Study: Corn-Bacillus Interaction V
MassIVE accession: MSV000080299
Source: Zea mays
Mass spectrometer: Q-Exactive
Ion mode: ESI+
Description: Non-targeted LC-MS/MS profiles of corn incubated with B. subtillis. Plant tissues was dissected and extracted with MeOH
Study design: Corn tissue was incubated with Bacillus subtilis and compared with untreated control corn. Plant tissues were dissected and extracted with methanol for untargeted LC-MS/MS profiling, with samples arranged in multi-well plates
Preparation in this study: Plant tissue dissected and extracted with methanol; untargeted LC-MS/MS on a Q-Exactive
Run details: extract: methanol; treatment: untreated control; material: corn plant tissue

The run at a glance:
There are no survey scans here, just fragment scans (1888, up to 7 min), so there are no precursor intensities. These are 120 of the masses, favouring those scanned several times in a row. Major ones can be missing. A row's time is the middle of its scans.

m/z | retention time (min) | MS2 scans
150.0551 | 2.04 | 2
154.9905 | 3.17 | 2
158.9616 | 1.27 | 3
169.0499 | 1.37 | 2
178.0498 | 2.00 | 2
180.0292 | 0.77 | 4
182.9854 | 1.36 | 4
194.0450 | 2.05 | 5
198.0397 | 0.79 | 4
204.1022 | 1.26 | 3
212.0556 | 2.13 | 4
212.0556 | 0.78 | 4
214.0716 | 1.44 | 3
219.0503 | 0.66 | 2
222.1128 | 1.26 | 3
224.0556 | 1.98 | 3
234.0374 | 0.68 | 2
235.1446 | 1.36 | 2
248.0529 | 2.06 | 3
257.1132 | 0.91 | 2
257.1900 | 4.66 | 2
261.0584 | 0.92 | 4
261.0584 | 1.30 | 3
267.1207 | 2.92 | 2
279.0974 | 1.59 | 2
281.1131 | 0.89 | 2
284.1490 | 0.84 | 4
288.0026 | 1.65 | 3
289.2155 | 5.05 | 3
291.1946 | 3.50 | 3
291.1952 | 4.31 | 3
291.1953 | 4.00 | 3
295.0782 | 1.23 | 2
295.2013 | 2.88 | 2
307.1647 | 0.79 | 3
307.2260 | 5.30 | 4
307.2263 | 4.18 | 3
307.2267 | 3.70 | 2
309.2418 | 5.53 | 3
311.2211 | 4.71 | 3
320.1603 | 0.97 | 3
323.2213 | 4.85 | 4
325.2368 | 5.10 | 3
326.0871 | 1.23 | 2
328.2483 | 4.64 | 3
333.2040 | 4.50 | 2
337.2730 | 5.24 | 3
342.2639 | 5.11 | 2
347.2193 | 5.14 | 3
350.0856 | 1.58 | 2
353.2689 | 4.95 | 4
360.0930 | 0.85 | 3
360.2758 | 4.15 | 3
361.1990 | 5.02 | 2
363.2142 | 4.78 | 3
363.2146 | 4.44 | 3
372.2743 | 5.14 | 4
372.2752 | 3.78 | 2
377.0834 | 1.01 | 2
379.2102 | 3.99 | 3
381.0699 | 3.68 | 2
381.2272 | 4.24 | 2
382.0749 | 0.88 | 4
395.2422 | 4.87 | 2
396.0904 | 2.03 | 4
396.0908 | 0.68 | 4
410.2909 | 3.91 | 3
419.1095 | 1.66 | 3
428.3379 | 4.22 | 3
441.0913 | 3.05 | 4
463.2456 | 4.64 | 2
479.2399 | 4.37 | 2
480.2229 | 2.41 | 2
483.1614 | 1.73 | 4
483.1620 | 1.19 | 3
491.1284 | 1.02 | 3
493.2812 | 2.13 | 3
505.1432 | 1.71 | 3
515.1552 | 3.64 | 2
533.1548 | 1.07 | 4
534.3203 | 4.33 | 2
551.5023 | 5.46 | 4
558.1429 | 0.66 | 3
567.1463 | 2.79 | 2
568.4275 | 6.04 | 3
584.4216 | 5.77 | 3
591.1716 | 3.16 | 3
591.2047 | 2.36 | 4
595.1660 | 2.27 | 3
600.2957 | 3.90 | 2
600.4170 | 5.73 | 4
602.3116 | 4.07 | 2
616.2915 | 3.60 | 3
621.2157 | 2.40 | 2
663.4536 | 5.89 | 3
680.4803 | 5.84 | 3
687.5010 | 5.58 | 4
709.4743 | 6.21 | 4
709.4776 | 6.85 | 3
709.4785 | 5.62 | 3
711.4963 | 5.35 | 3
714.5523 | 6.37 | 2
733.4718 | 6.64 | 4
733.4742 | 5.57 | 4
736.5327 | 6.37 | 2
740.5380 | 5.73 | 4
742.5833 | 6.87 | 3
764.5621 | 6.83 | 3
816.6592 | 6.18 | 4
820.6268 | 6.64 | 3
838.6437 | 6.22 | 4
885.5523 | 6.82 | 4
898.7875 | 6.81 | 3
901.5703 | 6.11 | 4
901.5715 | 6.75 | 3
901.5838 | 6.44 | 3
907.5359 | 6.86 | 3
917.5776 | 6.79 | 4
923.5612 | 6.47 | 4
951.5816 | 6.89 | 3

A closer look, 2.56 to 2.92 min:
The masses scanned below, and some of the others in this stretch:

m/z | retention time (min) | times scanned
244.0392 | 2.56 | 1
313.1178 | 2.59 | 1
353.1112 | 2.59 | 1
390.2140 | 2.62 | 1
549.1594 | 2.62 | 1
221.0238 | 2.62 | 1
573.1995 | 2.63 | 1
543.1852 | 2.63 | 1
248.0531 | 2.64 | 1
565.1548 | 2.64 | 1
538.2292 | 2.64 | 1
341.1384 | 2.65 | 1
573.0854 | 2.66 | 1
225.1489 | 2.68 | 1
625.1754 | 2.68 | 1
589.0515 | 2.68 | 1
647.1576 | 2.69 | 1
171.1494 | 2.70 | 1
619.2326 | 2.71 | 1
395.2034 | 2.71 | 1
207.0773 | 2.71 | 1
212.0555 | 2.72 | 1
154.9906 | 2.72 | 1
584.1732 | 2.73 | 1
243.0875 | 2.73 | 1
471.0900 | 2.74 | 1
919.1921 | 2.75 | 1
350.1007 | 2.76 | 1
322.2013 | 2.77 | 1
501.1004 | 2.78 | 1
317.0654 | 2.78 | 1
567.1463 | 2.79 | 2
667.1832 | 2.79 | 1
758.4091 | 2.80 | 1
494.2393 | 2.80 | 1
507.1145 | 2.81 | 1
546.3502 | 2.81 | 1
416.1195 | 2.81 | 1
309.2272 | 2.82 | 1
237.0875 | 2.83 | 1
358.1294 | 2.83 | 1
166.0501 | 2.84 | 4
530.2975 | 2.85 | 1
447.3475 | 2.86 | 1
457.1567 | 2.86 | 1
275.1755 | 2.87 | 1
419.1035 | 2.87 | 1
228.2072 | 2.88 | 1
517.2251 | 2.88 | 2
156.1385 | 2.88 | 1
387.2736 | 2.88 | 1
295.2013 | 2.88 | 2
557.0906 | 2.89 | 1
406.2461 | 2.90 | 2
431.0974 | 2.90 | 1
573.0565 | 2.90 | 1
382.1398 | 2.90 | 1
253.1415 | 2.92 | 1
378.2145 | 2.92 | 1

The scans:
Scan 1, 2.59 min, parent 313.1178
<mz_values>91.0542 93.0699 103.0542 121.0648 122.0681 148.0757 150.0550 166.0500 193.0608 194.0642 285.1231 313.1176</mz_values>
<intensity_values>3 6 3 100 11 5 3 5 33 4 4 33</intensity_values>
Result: Likely formula C17H16N2O4 ([M+H]+, ion C17H17N2O4+). This scan alone may not settle the call.
Ranked candidates:
  O=C1COc2cc(C(=O)NC3CCCc4occc43)ccc2N1 as [M+H]+ 0.09
  Miraxanthin-III, O=C(O)C1=CC(=CC=NCCc2ccc(O)cc2)CC(C(=O)O)N1 as [M+H-H2O]+ 0.04
  O=C(C=Cc1ccc([N+](=O)[O-])cc1)NCCc1ccc(O)cc1 as [M+H]+ 0.03
  other 0.84

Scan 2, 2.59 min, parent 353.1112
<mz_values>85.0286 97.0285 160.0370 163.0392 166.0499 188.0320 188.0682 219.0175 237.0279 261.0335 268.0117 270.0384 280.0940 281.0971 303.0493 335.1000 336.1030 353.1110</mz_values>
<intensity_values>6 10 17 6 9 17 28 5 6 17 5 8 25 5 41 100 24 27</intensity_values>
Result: Precursor loses H2O to 335.1000. Low-mass fragments fit 85.0286 C4H5O2+. Formula candidates: C12H22N2O8P+ 0.14.

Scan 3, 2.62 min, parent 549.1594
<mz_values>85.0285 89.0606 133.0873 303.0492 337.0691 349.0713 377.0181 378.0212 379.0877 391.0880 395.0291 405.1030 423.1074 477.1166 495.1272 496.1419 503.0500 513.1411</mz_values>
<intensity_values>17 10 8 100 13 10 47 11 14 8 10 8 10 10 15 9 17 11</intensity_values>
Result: Precursor loses 2 H2O to 513.1411, 3 H2O to 495.1272. Likely formula C26H28O13 ([M+H]+, ion C26H29O13+).

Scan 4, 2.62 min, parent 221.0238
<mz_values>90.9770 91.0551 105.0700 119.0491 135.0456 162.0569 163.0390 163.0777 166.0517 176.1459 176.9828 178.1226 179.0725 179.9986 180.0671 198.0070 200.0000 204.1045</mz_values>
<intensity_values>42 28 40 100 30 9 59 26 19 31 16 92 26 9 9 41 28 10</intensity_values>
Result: Unknown.

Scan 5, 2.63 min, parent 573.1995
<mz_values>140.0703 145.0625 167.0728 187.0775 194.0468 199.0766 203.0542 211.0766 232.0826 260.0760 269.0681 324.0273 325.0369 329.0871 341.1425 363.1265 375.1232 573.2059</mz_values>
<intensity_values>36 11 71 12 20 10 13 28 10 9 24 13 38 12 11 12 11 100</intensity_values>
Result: No annotation.

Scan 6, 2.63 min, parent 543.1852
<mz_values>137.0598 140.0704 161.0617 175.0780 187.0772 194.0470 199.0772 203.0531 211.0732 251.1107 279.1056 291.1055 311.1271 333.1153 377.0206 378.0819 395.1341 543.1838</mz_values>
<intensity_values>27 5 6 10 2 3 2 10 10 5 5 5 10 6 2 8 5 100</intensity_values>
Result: [M+Na]+ of C26H32O11; a weak lead is COc1cc(C2Oc3c(OC)cc(C=CCOC4OC(CO)C(O)C(O)C4O)cc3C2CO)ccc1O or something close to it.

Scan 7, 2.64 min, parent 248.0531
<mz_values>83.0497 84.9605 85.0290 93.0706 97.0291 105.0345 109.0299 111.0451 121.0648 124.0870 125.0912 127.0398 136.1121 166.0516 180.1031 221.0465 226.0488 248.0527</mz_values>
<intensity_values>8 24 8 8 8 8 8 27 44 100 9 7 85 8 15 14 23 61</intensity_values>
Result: Composition C10H11NNaO5+; not identified further. Another ion of the same compound would help confirm this. Much of the strong signal is not assigned to this ion.

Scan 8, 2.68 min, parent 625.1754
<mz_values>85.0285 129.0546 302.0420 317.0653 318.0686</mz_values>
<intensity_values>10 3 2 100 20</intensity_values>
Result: Level 2: isorhamnetin-3-O-rutinoside | C28H32O16 | [M+H]+ | COc1cc(-c2oc3cc(O)cc(O)c3c(=O)c2OC2OC(COC3OC(C)C(O)C(O)C3O)C(O)C(O)C2O)ccc1O Ambiguous: Isorhamnetin 3-O-neohesperidoside (COc1cc(-c2oc3cc(O)cc(O)c3c(=O)c2OC2OC(CO)C(O)C(O)C2OC2OC(C)C(O)C(O)C2O)ccc1O) fits too. (Phenylpropanoids and polyketides / Flavonoids)

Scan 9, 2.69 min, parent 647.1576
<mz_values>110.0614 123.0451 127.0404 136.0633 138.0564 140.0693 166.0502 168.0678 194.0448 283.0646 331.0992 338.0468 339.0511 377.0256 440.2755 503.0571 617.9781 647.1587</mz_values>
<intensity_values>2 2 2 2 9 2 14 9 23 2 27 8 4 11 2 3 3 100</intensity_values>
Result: Comes out with scan 8, and together they fit one molecule, C28H32O16, as [M+H]+ there and [M+Na]+ here. isorhamnetin-3-O-rutinoside, COc1cc(-c2oc3cc(O)cc(O)c3c(=O)c2OC2OC(COC3OC(C)C(O)C(O)C3O)C(O)C(O)C2O)ccc1O or a close isomer (C28H32O16, [M+Na]+).

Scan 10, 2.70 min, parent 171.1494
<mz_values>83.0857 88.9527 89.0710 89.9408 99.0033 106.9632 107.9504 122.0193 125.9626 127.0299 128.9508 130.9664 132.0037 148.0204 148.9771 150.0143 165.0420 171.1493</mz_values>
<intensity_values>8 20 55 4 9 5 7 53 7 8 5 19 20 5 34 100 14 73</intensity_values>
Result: Ion formula probably C9H19N2O+. The call may need more than this one scan. Much of the strong signal is not assigned to this ion.

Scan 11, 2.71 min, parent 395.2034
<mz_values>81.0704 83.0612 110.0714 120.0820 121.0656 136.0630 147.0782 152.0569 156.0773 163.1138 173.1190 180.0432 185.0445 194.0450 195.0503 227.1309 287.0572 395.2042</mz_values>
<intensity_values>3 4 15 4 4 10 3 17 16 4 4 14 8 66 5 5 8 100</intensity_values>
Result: Composition C19H32NaO7+; not identified further. Another ion of the same compound would help confirm this.

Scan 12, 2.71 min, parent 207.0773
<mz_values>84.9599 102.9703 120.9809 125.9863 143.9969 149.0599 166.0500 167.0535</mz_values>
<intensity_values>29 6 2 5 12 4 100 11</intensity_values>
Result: Formula candidates: C10H11N2O3+ 0.10.

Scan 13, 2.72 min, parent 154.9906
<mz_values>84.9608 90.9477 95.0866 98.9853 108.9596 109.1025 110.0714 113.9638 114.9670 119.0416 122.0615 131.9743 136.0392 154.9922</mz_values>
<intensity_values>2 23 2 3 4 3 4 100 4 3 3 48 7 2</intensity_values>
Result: Likely inorganic or metal-containing ion.

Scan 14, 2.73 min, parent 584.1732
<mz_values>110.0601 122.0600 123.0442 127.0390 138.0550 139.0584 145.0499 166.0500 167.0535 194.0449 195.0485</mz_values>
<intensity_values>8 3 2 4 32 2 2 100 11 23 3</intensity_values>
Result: Assigned product ions: 166.0500 C8H8NO3+, 138.0550 C7H8NO2+. Ion formula probably C24H30N3O14+.

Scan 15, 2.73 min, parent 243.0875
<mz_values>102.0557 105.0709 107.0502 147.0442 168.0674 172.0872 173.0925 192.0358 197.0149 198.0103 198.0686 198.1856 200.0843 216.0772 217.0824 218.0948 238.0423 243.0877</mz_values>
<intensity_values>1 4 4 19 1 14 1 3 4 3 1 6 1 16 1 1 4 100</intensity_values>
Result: Precursor loses HCN to 216.0772. [M+H]+ of C12H10N4O2; probably lumichrome, Cc1cc2nc3[nH]c(=O)[nH]c(=O)c3nc2cc1C or a near isomer.
Ranked candidates for C12H10N4O2 [M+H]+:
  lumichrome, Cc1cc2nc3[nH]c(=O)[nH]c(=O)c3nc2cc1C 0.26
  other 0.74

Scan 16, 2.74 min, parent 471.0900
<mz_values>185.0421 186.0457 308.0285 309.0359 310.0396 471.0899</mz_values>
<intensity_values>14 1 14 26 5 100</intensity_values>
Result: Precursor loses C6H10O5 to 309.0359. Assigned product ions: 309.0359 C15H10NaO6+, 185.0421 C6H10NaO5+. [M+Na]+ of C21H20O11; probably Kaempferol-3-O-glucoside, O=c1c(OC2OC(CO)C(O)C(O)C2O)c(-c2ccc(O)cc2)oc2cc(O)cc(O)c12 or a near isomer. Likely class: Flavonoids.

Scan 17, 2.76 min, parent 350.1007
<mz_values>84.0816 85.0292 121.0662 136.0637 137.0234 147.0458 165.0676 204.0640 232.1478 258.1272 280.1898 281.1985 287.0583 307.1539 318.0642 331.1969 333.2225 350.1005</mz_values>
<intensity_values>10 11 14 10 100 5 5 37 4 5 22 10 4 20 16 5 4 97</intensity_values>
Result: [M+Na]+ of C18H17NO5; a weak lead is N-Coumaroyltyrosine, O=C(C=Cc1ccc(O)cc1)NC(Cc1ccc(O)cc1)C(=O)O or something close to it.
Ranked candidates for C18H17NO5 [M+Na]+:
  N-Coumaroyltyrosine, O=C(C=Cc1ccc(O)cc1)NC(Cc1ccc(O)cc1)C(=O)O 0.20
  other 0.80

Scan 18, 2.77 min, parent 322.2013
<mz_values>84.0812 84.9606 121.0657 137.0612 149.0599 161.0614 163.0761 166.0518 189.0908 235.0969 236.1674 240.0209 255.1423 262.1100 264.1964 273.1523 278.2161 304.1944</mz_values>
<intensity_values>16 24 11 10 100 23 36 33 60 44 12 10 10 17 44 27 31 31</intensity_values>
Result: Low-mass fragments fit 121.0657 C8H9O+, 84.0812 C5H10N+. Often a marker: 84.0812 (lysine or pipecolate immonium); isomers are possible. Formula candidates: C18H28NO4+ 0.90.

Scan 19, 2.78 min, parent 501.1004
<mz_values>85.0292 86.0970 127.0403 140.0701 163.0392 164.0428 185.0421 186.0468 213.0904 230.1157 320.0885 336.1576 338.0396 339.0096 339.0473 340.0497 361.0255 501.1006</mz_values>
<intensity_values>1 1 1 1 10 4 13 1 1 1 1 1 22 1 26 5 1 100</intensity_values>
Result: Precursor loses C6H10O5 to 339.0473. [M+Na]+ of C22H22O12; a weak lead is Isorhamnetin-3-O-glucoside, COc1cc(-c2oc3cc(O)cc(O)c3c(=O)c2OC2OC(CO)C(O)C(O)C2O)ccc1O or something close to it. Likely class: Flavonoids.

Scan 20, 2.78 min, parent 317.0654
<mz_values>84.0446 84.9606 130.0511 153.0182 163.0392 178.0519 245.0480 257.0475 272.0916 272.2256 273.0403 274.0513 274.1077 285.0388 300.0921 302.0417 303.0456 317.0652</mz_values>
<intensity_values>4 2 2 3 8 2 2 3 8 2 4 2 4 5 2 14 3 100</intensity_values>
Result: Precursor loses CH4O to 285.0388. Ion formula probably C16H13O7+.

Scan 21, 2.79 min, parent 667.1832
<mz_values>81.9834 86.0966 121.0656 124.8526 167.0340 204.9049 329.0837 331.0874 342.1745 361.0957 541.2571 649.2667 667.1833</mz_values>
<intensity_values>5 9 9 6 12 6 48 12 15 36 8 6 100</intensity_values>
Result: Low-mass fragments fit 121.0656 C8H9O+, 86.0966 C5H12N+. Often a marker: 86.0966 (leucine or isoleucine immonium); isomers are possible.

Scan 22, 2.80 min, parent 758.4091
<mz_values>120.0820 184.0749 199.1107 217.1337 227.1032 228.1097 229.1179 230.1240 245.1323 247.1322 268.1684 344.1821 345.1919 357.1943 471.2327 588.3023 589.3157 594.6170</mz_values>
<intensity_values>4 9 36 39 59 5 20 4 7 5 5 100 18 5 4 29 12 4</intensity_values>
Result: Likely formula C37H55N7O10 ([M+H]+, ion C37H56N7O10+).
Ranked candidates for C37H55N7O10 [M+H]+:
  CC(NC(=O)C(N)C(C)C)C(=O)N1CCCC1C(=O)NC(Cc1ccccc1)C(=O)N1CCCC1C(=O)NC(CCC(=O)O)C(=O)NC(C(=O)O)C(C)C (in silico) 0.15
  other 0.85

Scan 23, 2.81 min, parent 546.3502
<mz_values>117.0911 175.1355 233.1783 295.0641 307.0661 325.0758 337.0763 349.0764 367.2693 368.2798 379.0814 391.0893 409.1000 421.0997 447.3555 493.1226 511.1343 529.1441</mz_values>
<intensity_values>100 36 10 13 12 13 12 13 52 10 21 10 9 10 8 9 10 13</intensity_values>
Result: Assigned product ions: 368.2798 C21H38NO4+, 367.2693 C18H39O7+, 295.0641 C10H15O10+, 117.0911 C6H13O2+. Ion formula probably C24H52NO12+.

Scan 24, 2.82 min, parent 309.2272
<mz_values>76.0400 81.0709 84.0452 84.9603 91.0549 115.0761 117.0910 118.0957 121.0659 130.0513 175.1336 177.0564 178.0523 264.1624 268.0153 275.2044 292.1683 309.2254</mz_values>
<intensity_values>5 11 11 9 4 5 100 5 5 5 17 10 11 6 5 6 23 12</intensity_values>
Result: Likely formula C15H32O6 ([M+H]+, ion C15H33O6+). Likely class: Organooxygen compounds. This scan alone may not settle the call.
Ranked candidates for C15H32O6 [M+H]+:
  PPG (5), CC(O)COC(C)COC(C)COC(C)COC(C)CO 0.20
  OCCCOCCCOCCCOCCCOCCCO 0.07
  CC(O)COCC(C)OC(C)COCC(C)OC(C)CO 0.03
  other 0.70

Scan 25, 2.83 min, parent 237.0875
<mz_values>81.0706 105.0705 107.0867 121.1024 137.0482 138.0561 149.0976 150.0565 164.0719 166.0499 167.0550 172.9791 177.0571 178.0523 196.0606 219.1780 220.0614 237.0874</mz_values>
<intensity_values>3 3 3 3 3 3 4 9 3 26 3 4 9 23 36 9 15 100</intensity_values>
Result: Precursor loses NH3 to 220.0614. Ion formula probably C11H13N2O4+. This scan alone may not settle the call.

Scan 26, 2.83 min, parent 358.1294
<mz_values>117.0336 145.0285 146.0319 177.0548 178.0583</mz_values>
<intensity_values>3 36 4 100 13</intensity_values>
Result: Ion formula probably C19H20NO6+.

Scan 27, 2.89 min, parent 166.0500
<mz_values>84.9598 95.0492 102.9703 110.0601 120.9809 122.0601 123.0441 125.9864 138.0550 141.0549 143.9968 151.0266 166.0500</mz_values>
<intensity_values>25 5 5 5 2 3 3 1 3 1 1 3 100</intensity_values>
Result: Reads as calcium adduct ion (CaC2H12N3O3+).

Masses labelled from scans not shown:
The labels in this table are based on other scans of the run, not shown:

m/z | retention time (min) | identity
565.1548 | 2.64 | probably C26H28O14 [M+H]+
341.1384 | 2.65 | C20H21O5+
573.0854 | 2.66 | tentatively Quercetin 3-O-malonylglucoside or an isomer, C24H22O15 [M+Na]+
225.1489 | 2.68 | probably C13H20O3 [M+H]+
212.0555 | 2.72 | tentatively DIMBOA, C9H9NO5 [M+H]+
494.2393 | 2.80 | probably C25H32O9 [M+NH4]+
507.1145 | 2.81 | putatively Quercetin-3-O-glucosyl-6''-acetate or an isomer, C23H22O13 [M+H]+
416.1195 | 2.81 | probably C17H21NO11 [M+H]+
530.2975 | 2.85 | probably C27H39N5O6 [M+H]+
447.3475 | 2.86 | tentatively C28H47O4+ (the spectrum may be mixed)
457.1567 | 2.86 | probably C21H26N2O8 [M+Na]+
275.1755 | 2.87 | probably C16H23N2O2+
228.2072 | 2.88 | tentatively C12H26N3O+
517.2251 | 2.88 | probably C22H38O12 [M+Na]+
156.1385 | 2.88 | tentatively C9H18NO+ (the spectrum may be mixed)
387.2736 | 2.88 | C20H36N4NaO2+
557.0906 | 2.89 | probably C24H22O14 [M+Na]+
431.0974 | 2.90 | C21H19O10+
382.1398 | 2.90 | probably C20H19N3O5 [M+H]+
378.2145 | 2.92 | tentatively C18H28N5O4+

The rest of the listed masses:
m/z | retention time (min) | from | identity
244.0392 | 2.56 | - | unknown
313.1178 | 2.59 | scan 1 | probably C17H16N2O4 [M+H]+
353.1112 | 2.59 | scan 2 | unknown
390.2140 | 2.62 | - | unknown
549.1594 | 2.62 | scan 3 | probably C26H28O13 [M+H]+
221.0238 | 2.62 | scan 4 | unknown
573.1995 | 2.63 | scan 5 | unknown
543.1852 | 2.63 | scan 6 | tentatively COc1cc(C2Oc3c(OC)cc(C=CCOC4OC(CO)C(O)C(O)C4O)cc3C2CO)ccc1O or an isomer, C26H32O11 [M+Na]+
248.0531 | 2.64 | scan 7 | probably C10H11NNaO5+ (the spectrum may be mixed)
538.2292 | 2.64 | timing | probably [M+NH4]+ of the molecule that gives 543.1852 (C26H32O11)
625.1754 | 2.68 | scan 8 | putatively isorhamnetin-3-O-rutinoside or an isomer, C28H32O16 [M+H]+
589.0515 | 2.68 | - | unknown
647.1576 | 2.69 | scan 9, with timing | probably [M+Na]+ of the molecule that gives 625.1754 (putatively isorhamnetin-3-O-rutinoside or an isomer)
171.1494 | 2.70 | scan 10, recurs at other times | tentatively C9H19N2O+ (the spectrum may be mixed) (perhaps background, or a peak's tail)
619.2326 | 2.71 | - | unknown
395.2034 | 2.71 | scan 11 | probably C19H32NaO7+
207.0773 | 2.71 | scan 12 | unknown
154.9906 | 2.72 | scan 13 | probably an inorganic or metal-containing ion
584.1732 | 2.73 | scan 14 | tentatively C24H30N3O14+
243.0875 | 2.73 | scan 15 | likely lumichrome or an isomer, C12H10N4O2 [M+H]+
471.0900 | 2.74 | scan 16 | likely Kaempferol-3-O-glucoside or an isomer, C21H20O11 [M+Na]+
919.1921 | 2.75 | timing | probably [2M+Na]+ of the molecule that gives 471.0900 (likely Kaempferol-3-O-glucoside or an isomer)
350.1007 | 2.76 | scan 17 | tentatively N-Coumaroyltyrosine or an isomer, C18H17NO5 [M+Na]+
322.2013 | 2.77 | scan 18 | unknown
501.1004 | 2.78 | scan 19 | tentatively Isorhamnetin-3-O-glucoside or an isomer, C22H22O12 [M+Na]+
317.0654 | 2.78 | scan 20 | tentatively C16H13O7+
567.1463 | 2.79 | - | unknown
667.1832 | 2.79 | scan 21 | unknown
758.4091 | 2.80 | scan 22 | probably C37H55N7O10 [M+H]+
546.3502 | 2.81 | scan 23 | tentatively C24H52NO12+
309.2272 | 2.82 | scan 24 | probably C15H32O6 [M+H]+
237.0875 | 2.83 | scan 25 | tentatively C11H13N2O4+
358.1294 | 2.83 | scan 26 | tentatively C19H20NO6+
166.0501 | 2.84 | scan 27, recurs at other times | probably a calcium adduct ion (perhaps background, or a peak's tail)
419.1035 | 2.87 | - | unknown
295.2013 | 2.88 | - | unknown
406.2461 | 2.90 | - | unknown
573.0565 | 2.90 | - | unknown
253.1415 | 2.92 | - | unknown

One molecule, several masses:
- At 2.63 min, 2 masses probably come from one molecule, tentatively COc1cc(C2Oc3c(OC)cc(C=CCOC4OC(CO)C(O)C(O)C4O)cc3C2CO)ccc1O or an isomer (C26H32O11): 543.1852 [M+Na]+ and 538.2292 [M+NH4]+.
- At 2.68 min, 2 masses probably come from one molecule, putatively isorhamnetin-3-O-rutinoside or an isomer (C28H32O16): 625.1754 [M+H]+ and 647.1576 [M+Na]+.
- At 2.74 min, 2 masses probably come from one molecule, likely Kaempferol-3-O-glucoside or an isomer (C21H20O11): 471.0900 [M+Na]+ and 919.1921 [2M+Na]+.